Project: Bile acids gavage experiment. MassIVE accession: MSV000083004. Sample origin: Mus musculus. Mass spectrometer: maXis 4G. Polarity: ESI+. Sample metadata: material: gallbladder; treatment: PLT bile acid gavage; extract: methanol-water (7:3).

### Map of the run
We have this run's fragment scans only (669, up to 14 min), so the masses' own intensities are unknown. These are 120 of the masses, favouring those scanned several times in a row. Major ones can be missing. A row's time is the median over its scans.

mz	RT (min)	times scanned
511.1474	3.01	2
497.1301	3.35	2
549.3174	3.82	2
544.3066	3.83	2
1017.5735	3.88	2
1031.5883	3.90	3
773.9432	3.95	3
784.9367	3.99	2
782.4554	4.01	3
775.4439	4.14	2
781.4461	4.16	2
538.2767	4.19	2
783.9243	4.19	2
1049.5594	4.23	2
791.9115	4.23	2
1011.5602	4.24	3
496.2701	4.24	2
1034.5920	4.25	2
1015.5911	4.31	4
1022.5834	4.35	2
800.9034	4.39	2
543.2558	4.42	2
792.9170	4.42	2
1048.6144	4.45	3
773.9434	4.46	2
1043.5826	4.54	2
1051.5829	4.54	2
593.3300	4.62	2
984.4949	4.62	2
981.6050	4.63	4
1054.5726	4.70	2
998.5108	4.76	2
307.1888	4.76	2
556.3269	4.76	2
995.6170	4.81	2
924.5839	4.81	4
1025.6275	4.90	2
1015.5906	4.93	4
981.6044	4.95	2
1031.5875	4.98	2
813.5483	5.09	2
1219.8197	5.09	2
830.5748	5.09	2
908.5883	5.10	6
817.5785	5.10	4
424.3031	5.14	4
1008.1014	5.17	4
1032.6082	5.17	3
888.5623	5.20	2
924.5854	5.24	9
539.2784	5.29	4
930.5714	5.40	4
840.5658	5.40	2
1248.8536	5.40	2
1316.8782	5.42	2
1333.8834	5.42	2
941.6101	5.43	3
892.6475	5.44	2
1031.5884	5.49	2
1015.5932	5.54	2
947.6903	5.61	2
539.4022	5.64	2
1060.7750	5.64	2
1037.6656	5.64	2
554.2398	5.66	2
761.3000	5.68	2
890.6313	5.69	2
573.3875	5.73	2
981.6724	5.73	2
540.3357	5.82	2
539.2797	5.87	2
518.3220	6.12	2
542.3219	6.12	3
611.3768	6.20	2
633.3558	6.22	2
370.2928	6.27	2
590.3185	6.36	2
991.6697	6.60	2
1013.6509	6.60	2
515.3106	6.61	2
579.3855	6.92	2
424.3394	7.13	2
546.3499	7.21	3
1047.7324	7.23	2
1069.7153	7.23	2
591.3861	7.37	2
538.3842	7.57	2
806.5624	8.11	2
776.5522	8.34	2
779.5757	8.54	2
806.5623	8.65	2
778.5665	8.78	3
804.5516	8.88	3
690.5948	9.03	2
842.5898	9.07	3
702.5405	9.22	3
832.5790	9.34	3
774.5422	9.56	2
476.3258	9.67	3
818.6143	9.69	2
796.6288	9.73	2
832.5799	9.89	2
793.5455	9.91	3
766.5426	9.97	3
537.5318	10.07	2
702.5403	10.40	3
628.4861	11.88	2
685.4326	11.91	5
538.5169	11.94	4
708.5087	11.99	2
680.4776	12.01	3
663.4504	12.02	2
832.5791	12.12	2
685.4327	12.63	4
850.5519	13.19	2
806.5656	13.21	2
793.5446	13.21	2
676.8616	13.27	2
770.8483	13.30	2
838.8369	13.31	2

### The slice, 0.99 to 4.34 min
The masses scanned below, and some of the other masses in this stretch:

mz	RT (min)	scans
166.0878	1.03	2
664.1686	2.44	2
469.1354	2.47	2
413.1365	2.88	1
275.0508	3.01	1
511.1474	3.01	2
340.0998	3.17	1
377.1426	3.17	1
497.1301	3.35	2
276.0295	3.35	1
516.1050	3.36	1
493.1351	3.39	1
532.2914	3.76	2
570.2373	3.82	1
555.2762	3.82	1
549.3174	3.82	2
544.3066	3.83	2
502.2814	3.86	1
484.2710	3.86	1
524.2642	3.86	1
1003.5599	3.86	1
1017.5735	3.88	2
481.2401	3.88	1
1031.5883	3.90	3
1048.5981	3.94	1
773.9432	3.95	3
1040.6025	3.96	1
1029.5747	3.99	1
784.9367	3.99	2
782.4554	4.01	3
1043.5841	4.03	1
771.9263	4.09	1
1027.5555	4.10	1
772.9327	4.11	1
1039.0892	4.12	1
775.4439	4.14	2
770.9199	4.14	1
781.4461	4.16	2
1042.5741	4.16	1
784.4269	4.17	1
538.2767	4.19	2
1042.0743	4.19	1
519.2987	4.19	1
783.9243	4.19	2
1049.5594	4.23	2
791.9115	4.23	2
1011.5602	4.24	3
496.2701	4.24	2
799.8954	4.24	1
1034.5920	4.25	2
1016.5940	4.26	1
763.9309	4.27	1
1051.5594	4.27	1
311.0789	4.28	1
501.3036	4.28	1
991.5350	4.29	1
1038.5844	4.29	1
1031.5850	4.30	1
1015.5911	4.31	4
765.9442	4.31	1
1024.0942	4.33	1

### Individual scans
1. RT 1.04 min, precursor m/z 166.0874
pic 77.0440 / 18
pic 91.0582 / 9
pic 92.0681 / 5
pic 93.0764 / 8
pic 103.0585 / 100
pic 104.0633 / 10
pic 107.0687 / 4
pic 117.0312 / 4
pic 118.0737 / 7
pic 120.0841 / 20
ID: Ion formula probably C9H12NO2+. Some main peaks are unassigned, so the spectrum may be mixed.

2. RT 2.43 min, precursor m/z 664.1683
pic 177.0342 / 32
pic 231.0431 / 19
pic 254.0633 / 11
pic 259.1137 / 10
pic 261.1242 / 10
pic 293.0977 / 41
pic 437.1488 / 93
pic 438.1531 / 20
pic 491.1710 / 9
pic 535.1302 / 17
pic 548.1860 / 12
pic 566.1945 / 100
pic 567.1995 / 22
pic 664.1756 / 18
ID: Mass differences fit H3PO4 to 566.1945, C5H7NO3 to 535.1302.

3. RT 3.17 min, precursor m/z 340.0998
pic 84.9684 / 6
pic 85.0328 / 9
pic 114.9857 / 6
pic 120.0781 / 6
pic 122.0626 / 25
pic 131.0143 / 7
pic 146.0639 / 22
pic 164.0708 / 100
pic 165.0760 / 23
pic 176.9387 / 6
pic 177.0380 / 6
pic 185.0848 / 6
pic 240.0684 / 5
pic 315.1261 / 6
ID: Ion formula probably C15H18NO8+. Confidence 0.80.
Peak formulas, by exact mass:
m/z 164.0708 C9H10NO2+ (C6H8O6 lost)

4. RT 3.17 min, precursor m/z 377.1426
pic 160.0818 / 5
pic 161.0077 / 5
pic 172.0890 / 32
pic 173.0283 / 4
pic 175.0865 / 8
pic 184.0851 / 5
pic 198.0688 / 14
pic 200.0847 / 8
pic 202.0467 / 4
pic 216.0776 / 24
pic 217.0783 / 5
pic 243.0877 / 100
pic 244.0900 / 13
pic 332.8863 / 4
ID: Riboflavin, Cc1cc2nc3c(=O)[nH]c(=O)nc-3n(CC(O)C(O)C(O)CO)c2cc1C; C17H20N4O6, [M+H]+. No standard was run. Confidence 0.91. Class: Pteridines and derivatives.
Peak formulas, by exact mass:
m/z 161.0077 C5H5O6+
m/z 172.0890 C12H12O+•
m/z 175.0865 C10H11N2O+
m/z 198.0688 C13H10O2+•
m/z 202.0467 C6H8N3O5+ (C11H13NO lost)
m/z 216.0776 C11H10N3O2+ (C6H11NO4 lost)
Chance of each structure for C17H20N4O6 [M+H]+:
Riboflavin, Cc1cc2nc3c(=O)[nH]c(=O)nc-3n(CC(O)C(O)C(O)CO)c2cc1C, p=0.91
something else, p=0.09

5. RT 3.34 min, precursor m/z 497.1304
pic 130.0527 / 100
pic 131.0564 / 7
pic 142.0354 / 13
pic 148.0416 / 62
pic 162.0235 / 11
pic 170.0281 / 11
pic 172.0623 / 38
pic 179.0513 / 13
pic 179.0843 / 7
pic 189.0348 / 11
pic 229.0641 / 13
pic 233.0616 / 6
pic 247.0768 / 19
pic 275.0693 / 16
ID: Likely formula C20H24N4O9S ([M+H]+, ion C20H25N4O9S+). Confidence 0.80.
Peak formulas, by exact mass:
m/z 130.0527 C8H6N2+•
m/z 142.0354 C2H8NO6+
m/z 170.0281 C7H8NO2S+
m/z 179.0513 C8H9N3S+•
m/z 179.0843 C6H15N2O2S+
m/z 229.0641 C9H13N2O3S+
m/z 233.0616 C4H13N2O9+
m/z 275.0693 C10H15N2O5S+
Chance of each structure for C20H24N4O9S [M+H]+:
CC(=O)NC(CCC(=O)NC(CSC(=O)c1ccccc1NC=O)C(=O)NCC(=O)O)C(=O)O (in silico), p=0.10
something else, p=0.90

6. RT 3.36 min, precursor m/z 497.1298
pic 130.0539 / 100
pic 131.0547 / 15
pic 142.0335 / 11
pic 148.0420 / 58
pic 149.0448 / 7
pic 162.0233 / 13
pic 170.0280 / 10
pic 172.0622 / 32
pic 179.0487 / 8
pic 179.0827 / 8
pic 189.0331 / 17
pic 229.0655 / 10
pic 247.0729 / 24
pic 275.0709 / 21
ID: Likely formula C20H24N4O9S ([M+H]+, ion C20H25N4O9S+).

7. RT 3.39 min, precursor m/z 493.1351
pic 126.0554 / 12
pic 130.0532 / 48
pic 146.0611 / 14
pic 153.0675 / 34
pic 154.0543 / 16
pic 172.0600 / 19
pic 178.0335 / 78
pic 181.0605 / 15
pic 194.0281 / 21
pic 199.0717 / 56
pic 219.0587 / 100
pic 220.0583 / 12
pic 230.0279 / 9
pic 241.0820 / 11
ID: Likely formula C21H24N4O8S ([M+H]+, ion C21H25N4O8S+). Confidence 0.84.
Peak formulas, by exact mass:
m/z 126.0554 C6H8NO2+
m/z 130.0532 C8H6N2+•
m/z 146.0611 C9H8NO+
m/z 154.0543 C4H12NO3S+
m/z 172.0600 C7H10NO4+
m/z 181.0605 C8H9N2O3+
m/z 194.0281 C9H8NO2S+
m/z 199.0717 C8H11N2O4+
m/z 219.0587 C11H11N2OS+
m/z 230.0279 C12H8NO2S+
m/z 241.0820 C10H13N2O5+
Chance of each structure for C21H24N4O8S [M+H]+:
CC(=O)NC(CCC(=O)NC(CSc1cc(O)cc2cccnc12)C(=O)NCC(=O)O)C(=O)O (in silico), p=0.20
something else, p=0.80

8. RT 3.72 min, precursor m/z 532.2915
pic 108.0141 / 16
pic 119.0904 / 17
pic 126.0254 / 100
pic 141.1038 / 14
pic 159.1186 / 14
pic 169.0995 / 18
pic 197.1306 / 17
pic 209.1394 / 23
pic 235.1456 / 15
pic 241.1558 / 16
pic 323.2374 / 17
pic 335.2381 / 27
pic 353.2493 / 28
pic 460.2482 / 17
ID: Composition C26H46NO8S+; not identified further. This scan alone may not settle the call.

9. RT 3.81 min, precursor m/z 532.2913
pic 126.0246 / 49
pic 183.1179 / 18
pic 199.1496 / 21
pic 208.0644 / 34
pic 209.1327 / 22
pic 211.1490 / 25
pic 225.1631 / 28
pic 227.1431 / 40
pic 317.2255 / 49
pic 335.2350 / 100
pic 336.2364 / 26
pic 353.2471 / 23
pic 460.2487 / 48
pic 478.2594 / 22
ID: Likely formula C26H45NO8S ([M+H]+, ion C26H46NO8S+).

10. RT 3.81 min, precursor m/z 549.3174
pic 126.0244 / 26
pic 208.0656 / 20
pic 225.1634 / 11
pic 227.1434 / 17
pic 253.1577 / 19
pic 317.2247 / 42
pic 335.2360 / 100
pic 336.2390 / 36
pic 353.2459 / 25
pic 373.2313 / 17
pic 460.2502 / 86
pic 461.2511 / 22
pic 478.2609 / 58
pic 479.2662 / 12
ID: Appears at about the same time as scan 9, and the two masses fit one molecule, C26H45NO8S, as [M+H]+ there and [M+NH4]+ here. That would make the ion C26H49N2O8S+.
Peak formulas, by exact mass:
m/z 126.0244 C5H6N2S+•
m/z 225.1634 C17H21+
m/z 227.1434 C16H19O+
m/z 253.1577 C10H25N2O3S+
m/z 335.2360 C16H35N2O3S+
m/z 460.2502 C23H40O7S+•
Chance of each structure for C26H45NO8S [M+NH4]+:
CC(CCC(=O)NCCS(=O)(=O)O)C1CCC2C3C(O)CC4C(O)C(O)CCC4(C)C3CC(O)C12C, p=0.06
CC(CCC(=O)NCCS(=O)(=O)O)C1CCC2(O)C3C(O)CC4CC(O)CC(O)C4(C)C3CCC12C, p=0.04
something else, p=0.90

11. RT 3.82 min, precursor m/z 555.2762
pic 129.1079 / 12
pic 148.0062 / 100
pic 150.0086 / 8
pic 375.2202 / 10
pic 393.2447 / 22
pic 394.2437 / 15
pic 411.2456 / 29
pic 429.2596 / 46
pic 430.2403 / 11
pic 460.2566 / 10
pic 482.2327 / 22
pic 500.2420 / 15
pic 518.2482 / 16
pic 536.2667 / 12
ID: Ion formula probably C27H40N4NaO7+. Another ion of the same compound would help confirm this.

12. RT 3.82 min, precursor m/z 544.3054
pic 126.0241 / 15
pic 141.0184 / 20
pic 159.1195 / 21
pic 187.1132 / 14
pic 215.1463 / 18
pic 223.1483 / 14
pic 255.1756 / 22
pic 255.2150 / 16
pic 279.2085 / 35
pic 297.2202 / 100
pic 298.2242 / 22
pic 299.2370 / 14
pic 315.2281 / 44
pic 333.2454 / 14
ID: Not annotated.

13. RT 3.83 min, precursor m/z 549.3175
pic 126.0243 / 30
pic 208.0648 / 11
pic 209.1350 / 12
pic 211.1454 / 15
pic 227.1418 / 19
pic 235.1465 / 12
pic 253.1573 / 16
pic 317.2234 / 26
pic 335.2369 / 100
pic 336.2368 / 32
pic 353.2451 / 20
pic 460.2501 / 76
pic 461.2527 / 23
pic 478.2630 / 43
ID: Comes out with scan 9, and together they fit one molecule, C26H45NO8S, as [M+H]+ there and [M+NH4]+ here. So this ion is probably C26H49N2O8S+.
Peak formulas, by exact mass:
m/z 126.0243 C5H6N2S+•
m/z 208.0648 C7H14NO4S+
m/z 211.1454 C11H19N2O2+
m/z 336.2368 C20H34NOS+
m/z 353.2451 C19H33N2O4+ (C7H16O4S lost)
m/z 460.2501 C23H40O7S+•
m/z 478.2630 C26H40NO5S+
Chance of each structure for C26H45NO8S [M+NH4]+:
CC(CCC(=O)NCCS(=O)(=O)O)C1CCC2C3C(O)CC4C(O)C(O)CCC4(C)C3CC(O)C12C, p=0.07
CC(CCC(=O)NCCS(=O)(=O)O)C1CCC2(O)C3C(O)CC4CC(O)CC(O)C4(C)C3CCC12C, p=0.04
something else, p=0.89

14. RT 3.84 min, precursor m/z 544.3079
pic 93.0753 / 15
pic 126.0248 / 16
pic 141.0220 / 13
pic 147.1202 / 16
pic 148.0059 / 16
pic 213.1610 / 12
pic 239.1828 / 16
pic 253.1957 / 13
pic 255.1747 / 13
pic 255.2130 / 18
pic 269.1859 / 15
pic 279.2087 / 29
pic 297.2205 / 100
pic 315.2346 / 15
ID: Unknown.

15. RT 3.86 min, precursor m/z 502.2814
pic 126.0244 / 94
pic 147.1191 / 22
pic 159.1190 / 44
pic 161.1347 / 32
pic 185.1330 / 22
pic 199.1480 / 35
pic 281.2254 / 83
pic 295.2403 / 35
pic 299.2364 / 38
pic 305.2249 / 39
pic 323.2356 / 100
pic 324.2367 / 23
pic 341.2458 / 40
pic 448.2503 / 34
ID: Composition C25H44NO7S+; not identified further. This scan alone may not settle the call.

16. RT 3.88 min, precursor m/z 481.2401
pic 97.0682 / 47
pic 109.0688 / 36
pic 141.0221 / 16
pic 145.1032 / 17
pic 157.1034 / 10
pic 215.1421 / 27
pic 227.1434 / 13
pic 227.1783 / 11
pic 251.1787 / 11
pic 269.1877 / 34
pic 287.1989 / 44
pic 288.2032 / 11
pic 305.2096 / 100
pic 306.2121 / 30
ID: Not annotated.

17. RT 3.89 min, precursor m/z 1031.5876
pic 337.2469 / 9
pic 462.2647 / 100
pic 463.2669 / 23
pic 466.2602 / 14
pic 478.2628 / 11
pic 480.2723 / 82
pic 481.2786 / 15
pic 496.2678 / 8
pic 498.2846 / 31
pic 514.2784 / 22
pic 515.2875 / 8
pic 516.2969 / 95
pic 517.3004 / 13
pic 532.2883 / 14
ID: Composition C52H91N2O14S2+; not identified further. Confidence 1.00. Class: Steroids and steroid derivatives.
Peak formulas, by exact mass:
m/z 462.2647 C29H36NO4+
m/z 478.2628 C26H40NO5S+
m/z 480.2723 C33H38NS+
m/z 496.2678 C33H38NOS+
m/z 514.2784 C33H40NO2S+

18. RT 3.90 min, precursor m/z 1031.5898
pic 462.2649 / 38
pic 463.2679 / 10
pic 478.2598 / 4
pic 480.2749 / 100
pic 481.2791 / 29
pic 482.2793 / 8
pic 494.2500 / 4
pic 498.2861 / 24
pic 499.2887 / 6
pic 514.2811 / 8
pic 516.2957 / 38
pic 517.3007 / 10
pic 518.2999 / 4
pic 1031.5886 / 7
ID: Composition C52H91N2O14S2+; not identified further. Confidence 1.00.
Peak formulas, by exact mass:
m/z 462.2649 C29H36NO4+
m/z 1031.5886 C52H91N2O14S2+ precursor

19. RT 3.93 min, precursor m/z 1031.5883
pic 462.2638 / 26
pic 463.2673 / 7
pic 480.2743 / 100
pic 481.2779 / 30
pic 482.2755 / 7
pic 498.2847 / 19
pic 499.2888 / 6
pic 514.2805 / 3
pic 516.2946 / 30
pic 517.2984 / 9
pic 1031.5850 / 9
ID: Composition C52H91N2O14S2+; not identified further. Confidence 1.00.
Peak formulas, by exact mass:
m/z 462.2638 C29H36NO4+
m/z 1031.5850 C52H91N2O14S2+ precursor

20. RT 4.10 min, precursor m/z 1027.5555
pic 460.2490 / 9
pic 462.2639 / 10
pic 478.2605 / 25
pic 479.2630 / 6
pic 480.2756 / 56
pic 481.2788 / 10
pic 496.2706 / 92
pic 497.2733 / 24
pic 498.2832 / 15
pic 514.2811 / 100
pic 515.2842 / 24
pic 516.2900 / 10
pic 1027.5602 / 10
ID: Composition C52H87N2O14S2+; not identified further. Confidence 0.99. Class: Steroids and steroid derivatives.
Peak formulas, by exact mass:
m/z 460.2490 C29H34NO4+
m/z 462.2639 C29H36NO4+
m/z 498.2832 C33H40NOS+
m/z 1027.5602 C52H87N2O14S2+ precursor

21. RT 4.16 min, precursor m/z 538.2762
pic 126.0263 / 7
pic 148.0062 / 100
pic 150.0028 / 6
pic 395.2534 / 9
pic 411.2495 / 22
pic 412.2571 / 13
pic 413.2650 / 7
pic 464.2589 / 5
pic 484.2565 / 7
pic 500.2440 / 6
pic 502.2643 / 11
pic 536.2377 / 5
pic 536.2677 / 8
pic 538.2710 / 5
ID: Likely formula C26H45NO7S ([M+Na]+, ion C26H45NNaO7S+). Confidence 0.92. Class: Steroids and steroid derivatives.
Peak formulas, by exact mass:
m/z 148.0062 C4H6NO3S+
m/z 150.0028 C3H4NO6+
Chance of each structure for C26H45NO7S [M+Na]+:
taurohyocholic acid, CC(CCC(=O)NCCS(=O)(=O)O)C1CCC2C3C(O)C(O)C4CC(O)CCC4(C)C3CCC12C, p=0.16
Taurocholic acid, CC(CCC(=O)NCCS(=O)(=O)O)C1CCC2C3C(O)CC4CC(O)CCC4(C)C3CC(O)C12C, p=0.12
CC(CCC(=O)NCCS(=O)(=O)O)C1CCC2C3CC(O)C4CC(O)CCC4(C)C3CC(O)C12C, p=0.04
CC(CCC(=O)NCCS(=O)(=O)O)C1CCC2C3C(O)CC4CC(O)CCC4(C)C3C(O)CC12C, p=0.03
something else, p=0.65

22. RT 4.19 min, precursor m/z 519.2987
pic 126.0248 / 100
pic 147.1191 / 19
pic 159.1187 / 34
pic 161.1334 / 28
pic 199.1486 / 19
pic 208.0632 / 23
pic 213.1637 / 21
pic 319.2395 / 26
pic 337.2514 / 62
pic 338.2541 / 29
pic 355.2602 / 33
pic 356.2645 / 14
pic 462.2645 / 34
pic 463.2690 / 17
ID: Small ions: 161.1334 C12H17+.

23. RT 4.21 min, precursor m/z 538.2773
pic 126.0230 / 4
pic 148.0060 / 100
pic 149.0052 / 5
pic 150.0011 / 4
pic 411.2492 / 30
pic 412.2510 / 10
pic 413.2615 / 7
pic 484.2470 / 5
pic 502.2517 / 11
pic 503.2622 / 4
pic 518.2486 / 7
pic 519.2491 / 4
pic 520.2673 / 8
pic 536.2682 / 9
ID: Likely formula C26H45NO7S ([M+Na]+, ion C26H45NNaO7S+). Confidence 0.93. Class: Steroids and steroid derivatives.
Peak formulas, by exact mass:
m/z 126.0230 C2H8NO3S+
m/z 148.0060 C4H6NO3S+
Chance of each structure for C26H45NO7S [M+Na]+:
taurohyocholic acid, CC(CCC(=O)NCCS(=O)(=O)O)C1CCC2C3C(O)C(O)C4CC(O)CCC4(C)C3CCC12C, p=0.16
Taurocholic acid, CC(CCC(=O)NCCS(=O)(=O)O)C1CCC2C3C(O)CC4CC(O)CCC4(C)C3CC(O)C12C, p=0.12
CC(CCC(=O)NCCS(=O)(=O)O)C1CCC2C3CC(O)C4CC(O)CCC4(C)C3CC(O)C12C, p=0.04
CC(CCC(=O)NCCS(=O)(=O)O)C1CCC2C3C(O)CC4CC(O)CCC4(C)C3C(O)CC12C, p=0.03
something else, p=0.65

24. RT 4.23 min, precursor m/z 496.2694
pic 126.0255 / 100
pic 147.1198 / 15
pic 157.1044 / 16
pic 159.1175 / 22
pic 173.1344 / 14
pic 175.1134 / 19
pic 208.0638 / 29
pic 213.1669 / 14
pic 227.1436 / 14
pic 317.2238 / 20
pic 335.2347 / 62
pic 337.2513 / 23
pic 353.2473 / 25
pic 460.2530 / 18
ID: Likely formula C26H41NO6S ([M+H]+, ion C26H42NO6S+).

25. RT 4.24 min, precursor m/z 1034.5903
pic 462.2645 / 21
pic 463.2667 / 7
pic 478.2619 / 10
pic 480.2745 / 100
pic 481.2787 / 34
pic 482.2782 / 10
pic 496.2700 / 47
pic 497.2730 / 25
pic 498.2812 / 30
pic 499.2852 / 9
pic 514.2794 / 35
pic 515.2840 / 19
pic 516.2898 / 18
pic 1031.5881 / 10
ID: Ion formula probably C46H92N5O16S2+. Another ion of the same compound would help confirm this. Confidence 0.66.

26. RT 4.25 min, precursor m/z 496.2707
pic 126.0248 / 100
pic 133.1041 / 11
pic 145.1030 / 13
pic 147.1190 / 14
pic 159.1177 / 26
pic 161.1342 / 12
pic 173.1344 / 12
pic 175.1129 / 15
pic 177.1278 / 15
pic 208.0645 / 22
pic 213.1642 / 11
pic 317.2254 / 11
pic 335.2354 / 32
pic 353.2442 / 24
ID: Ion formula probably C26H42NO6S+. Another ion of the same compound would help confirm this.

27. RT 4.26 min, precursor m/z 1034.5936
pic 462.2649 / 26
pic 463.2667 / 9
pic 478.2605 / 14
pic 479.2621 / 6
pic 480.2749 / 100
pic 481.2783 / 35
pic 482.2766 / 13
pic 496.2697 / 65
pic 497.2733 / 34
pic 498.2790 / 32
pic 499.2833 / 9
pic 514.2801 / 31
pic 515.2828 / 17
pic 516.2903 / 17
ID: Ion formula probably C46H92N5O16S2+. Another ion of the same compound would help confirm this. Confidence 0.71.

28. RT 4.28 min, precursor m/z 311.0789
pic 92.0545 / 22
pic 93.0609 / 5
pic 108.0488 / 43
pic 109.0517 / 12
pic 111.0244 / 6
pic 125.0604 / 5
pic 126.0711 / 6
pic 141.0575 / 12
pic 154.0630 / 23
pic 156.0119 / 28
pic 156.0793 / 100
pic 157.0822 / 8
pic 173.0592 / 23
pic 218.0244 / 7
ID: [M+H]+ of C12H14N4O4S; best candidate, uncertain: Sulfadimethoxine, COc1cc(NS(=O)(=O)c2ccc(N)cc2)nc(OC)n1. Confidence 0.63. Class: Benzene and substituted derivatives. This scan alone may not settle the call.
Peak formulas, by exact mass:
m/z 108.0488 C3H10NOS+
m/z 125.0604 C7H9O2+ (C5H6N4O2S lost)
m/z 141.0575 C10H7N+•
m/z 154.0630 C8H10O3+•
m/z 156.0119 C6H6NO2S+ (C6H9N3O2 lost)
m/z 218.0244 C6H8N3O4S+ (C6H7N lost)
Chance of each structure for C12H14N4O4S [M+H]+:
Sulfadimethoxine, COc1cc(NS(=O)(=O)c2ccc(N)cc2)nc(OC)n1, p=0.63
Sulfadoxine, COc1ncnc(NS(=O)(=O)c2ccc(N)cc2)c1OC, p=0.16
sulphamoprine, COc1cc(OC)nc(NS(=O)(=O)c2ccc(N)cc2)n1, p=0.09
something else, p=0.12

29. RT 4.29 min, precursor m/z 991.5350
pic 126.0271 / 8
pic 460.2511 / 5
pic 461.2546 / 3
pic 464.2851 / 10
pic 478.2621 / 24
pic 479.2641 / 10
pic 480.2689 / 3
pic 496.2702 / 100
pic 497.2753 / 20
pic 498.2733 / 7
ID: Appears at about the same time as scan 24, and together they fit one molecule, C26H41NO6S, as [M+H]+ there and [2M+H]+ here. The ion is then C52H83N2O12S2+.
Peak formulas, by exact mass:
m/z 460.2511 C26H38NO4S+

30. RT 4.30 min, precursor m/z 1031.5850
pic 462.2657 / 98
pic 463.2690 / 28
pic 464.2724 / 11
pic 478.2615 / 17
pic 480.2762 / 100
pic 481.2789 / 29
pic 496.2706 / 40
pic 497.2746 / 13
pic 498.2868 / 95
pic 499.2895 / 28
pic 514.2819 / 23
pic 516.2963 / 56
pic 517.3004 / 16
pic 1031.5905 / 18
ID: Composition C52H91N2O14S2+; not identified further. Confidence 0.94. Class: Steroids and steroid derivatives.
Peak formulas, by exact mass:
m/z 462.2657 C29H36NO4+
m/z 1031.5905 C52H91N2O14S2+ precursor

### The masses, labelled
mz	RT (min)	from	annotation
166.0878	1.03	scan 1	tentatively C9H12NO2+ (the spectrum may be mixed)
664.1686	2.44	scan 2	unlabelled
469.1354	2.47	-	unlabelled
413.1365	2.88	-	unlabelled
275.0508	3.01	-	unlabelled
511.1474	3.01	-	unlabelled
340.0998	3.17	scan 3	tentatively C15H18NO8+
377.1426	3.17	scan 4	Riboflavin, C17H20N4O6 [M+H]+
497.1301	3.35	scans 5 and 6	probably C20H24N4O9S [M+H]+
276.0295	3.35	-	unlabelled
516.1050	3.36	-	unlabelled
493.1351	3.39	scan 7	probably C21H24N4O8S [M+H]+
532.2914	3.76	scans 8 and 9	probably C26H45NO8S [M+H]+
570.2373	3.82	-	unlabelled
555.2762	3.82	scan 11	tentatively C27H40N4NaO7+
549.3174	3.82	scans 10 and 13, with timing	probably [M+NH4]+ of the molecule that gives 532.2914 (C26H45NO8S)
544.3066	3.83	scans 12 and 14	unlabelled
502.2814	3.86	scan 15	probably C25H44NO7S+
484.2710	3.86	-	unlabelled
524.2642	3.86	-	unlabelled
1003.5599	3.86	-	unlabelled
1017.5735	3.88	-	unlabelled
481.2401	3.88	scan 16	unlabelled
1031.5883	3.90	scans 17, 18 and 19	C52H91N2O14S2+
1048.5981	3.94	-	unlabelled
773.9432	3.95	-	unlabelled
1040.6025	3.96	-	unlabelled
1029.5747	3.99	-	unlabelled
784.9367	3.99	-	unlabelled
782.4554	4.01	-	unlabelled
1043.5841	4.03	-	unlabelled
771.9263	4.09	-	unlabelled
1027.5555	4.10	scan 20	C52H87N2O14S2+
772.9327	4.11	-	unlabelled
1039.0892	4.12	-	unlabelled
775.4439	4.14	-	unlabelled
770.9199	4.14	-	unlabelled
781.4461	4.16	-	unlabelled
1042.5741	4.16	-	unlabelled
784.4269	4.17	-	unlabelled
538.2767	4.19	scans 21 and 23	probably C26H45NO7S [M+Na]+
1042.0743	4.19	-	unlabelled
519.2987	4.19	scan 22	unlabelled
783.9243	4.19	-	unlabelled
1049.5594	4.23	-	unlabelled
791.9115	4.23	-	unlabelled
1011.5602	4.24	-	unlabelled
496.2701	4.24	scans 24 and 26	probably C26H41NO6S [M+H]+
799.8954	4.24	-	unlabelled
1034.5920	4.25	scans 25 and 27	tentatively C46H92N5O16S2+
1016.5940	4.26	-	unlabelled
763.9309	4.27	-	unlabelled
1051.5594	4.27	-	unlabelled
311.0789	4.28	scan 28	tentatively Sulfadimethoxine, C12H14N4O4S [M+H]+, often an added standard
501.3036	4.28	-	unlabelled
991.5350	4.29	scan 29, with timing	probably [2M+H]+ of the molecule that gives 496.2701 (C26H41NO6S)
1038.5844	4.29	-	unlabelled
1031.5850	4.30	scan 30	C52H91N2O14S2+
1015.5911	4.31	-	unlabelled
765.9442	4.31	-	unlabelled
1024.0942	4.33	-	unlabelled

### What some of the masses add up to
- At 3.76 min, 2 masses probably come from one molecule, C26H45NO8S: 532.2914 [M+H]+ and 549.3174 [M+NH4]+.
- At 4.24 min, 2 masses probably come from one molecule, C26H41NO6S: 496.2701 [M+H]+ and 991.5350 [2M+H]+.